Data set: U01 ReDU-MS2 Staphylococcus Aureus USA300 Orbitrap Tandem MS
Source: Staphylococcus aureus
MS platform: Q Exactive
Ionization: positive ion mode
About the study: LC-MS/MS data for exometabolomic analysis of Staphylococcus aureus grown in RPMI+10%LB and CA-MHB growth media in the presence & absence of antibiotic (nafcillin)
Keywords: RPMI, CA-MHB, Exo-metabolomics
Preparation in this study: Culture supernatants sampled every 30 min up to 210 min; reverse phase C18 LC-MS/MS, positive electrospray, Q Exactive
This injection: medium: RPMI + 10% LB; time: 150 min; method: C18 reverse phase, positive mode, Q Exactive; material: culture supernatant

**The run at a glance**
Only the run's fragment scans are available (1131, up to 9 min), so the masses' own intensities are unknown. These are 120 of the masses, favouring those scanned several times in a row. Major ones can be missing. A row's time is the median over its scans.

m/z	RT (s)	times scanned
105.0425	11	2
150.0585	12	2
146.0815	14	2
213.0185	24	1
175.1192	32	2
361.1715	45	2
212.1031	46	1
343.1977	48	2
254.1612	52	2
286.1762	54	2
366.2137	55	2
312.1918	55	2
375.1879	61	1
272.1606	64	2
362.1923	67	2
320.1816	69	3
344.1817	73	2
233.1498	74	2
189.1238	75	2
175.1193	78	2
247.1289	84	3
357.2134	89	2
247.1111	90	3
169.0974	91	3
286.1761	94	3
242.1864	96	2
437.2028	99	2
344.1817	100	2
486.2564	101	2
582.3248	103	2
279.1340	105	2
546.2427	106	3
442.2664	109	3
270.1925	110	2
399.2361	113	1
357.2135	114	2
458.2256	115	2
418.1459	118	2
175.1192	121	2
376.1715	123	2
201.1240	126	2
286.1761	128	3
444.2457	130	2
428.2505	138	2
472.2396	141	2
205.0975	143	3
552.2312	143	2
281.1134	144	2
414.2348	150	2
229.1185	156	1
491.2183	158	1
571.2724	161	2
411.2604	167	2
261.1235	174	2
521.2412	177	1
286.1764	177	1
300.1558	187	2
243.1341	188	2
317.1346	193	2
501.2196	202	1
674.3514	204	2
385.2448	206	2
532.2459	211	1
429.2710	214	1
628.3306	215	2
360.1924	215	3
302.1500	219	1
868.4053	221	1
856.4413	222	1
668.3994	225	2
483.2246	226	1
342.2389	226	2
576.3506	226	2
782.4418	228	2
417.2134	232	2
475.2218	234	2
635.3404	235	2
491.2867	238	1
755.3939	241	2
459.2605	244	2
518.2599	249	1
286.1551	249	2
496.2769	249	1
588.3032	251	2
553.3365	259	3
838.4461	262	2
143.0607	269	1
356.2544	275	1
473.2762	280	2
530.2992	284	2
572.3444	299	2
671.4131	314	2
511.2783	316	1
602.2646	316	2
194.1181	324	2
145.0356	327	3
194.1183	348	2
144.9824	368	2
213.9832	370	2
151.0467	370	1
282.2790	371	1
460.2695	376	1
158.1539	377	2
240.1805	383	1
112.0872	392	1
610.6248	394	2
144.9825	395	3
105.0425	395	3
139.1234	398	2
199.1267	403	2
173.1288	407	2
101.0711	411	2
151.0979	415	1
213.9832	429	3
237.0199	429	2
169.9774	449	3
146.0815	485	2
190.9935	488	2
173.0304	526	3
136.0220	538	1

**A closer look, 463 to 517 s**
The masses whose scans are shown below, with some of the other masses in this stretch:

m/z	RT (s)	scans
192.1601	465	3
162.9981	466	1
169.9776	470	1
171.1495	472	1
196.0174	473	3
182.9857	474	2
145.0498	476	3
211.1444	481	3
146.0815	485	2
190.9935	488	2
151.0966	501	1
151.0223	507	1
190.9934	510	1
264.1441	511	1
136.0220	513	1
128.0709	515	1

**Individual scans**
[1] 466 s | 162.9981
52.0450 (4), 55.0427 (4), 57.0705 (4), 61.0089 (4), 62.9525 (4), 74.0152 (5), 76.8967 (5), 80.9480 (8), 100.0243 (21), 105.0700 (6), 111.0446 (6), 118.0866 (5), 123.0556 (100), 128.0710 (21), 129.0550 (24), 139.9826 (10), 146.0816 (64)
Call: No confident formula. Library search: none.

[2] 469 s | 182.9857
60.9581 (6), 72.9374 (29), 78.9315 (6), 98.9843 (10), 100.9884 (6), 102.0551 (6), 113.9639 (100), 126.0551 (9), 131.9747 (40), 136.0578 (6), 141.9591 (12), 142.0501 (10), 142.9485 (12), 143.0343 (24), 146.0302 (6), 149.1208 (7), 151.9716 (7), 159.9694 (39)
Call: Likely inorganic or metal-containing ion.

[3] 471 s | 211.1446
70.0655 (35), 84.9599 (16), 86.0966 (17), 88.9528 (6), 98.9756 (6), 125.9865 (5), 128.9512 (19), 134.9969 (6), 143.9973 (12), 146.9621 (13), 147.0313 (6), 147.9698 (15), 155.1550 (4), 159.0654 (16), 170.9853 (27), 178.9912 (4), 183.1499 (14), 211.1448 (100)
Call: C11H19N2O2+; most likely C11H18N2O2 as [M+H]+. No structure assigned.

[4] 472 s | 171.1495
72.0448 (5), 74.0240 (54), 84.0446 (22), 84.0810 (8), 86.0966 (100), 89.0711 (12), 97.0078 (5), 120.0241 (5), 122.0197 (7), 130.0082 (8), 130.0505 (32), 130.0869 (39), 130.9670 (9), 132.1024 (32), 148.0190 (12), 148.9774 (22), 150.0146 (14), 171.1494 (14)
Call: Tentative composition C9H19N2O+. This spectrum alone may not be enough to confirm it. Some main peaks are unassigned, so the spectrum may be mixed.

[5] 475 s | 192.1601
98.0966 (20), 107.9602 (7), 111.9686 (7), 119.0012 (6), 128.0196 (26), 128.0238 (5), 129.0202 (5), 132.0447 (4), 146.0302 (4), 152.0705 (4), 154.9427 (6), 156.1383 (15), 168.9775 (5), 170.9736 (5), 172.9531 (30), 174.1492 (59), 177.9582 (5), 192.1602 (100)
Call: C9H22NO3+; most likely C9H21NO3 as [M+H]+. No structure assigned.
Peak formulas, by exact mass:
  m/z 98.0966 C6H12N+
  m/z 156.1383 C9H18NO+ (2 H2O lost)
  m/z 174.1492 C9H20NO2+ (H2O lost)
  m/z 192.1602 C9H22NO3+ (precursor)
Structure candidates for C9H21NO3 [M+H]+, most likely first:
  Triisopropanolamine, CC(O)CN(CC(C)O)CC(C)O 23%
  none of these 77%

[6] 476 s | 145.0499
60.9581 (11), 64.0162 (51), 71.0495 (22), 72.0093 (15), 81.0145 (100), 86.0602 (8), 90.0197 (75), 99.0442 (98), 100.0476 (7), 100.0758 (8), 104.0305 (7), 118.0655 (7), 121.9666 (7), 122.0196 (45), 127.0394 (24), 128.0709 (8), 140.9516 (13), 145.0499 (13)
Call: Ion formula C6H9O4+; adduct and structure open. Some main peaks are unassigned, so the spectrum may be mixed.

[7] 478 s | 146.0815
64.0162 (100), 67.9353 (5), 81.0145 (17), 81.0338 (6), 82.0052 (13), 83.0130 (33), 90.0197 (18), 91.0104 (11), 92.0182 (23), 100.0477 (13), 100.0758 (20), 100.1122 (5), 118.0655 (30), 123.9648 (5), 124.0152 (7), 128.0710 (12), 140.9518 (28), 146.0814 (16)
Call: Tentative composition C6H12NO3+.
Peak formulas, by exact mass:
  m/z 81.0338 C5H5O+
  m/z 82.0052 C4H2O2+•
  m/z 83.0130 C4H3O2+
  m/z 90.0197 C2H4NO3+ (C4H8 lost)
  m/z 100.0758 C5H10NO+ (CH2O2 lost)
  m/z 128.0710 C6H10NO2+ (H2O lost)
  m/z 146.0814 C6H12NO3+ (precursor)

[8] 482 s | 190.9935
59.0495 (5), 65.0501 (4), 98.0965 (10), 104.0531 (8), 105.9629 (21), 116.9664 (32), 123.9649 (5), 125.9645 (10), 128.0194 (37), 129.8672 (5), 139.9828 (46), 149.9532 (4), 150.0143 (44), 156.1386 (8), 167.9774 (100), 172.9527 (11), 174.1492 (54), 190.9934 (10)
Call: Likely inorganic or metal-containing ion.

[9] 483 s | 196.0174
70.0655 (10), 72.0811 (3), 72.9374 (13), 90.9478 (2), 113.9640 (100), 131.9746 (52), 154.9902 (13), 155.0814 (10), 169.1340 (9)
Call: Likely inorganic or metal-containing ion.

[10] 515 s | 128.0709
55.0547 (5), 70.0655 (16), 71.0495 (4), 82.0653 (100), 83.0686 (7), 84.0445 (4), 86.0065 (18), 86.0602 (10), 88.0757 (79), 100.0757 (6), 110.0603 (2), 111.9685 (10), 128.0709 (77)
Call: C6H10NO2+; most likely C6H9NO2 as [M+H]+. No structure assigned. Likely class: Carboxylic acids and derivatives.
Peak formulas, by exact mass:
  m/z 55.0547 C4H7+ (C2H3NO2 lost)
  m/z 70.0655 C4H8N+ (C2H2O2 lost)
  m/z 71.0495 C4H7O+ (C2H3NO lost)
  m/z 82.0653 C5H8N+ (CH2O2 lost)
  m/z 84.0445 C4H6NO+ (C2H4O lost)
  m/z 86.0602 C4H8NO+ (C2H2O lost)
  m/z 100.0757 C5H10NO+ (CO lost)
  m/z 128.0709 C6H10NO2+ (precursor)
Structure candidates for C6H9NO2 [M+H]+, most likely first:
  2,3,4,5-tetrahydropyridine-2-carboxylic acid, O=C(O)C1CCCC=N1 7%
  4-methyl-2,3-dihydro-1H-pyrrole-2-carboxylic acid, CC1=CNC(C(=O)O)C1 6%
  none of these 87%

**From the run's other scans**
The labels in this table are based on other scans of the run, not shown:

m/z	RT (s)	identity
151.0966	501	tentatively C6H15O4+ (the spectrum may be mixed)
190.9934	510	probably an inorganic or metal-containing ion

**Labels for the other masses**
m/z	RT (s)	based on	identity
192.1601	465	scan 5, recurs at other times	probably C9H21NO3 [M+H]+ (perhaps background, or a peak's tail)
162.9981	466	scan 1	unknown
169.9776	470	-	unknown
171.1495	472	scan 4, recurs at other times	tentatively C9H19N2O+ (the spectrum may be mixed) (perhaps background, or a peak's tail)
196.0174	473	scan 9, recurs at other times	probably an inorganic or metal-containing ion (perhaps background, or a peak's tail)
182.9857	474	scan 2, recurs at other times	probably an inorganic or metal-containing ion (perhaps background, or a peak's tail)
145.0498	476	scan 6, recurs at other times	probably C6H9O4+ (the spectrum may be mixed) (perhaps background, or a peak's tail)
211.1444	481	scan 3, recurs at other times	probably C11H18N2O2 [M+H]+ (perhaps background, or a peak's tail)
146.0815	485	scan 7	tentatively C6H12NO3+
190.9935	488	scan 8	probably an inorganic or metal-containing ion
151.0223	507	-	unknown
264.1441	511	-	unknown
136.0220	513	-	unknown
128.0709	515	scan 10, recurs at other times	probably C6H9NO2 [M+H]+ (perhaps background, or a peak's tail)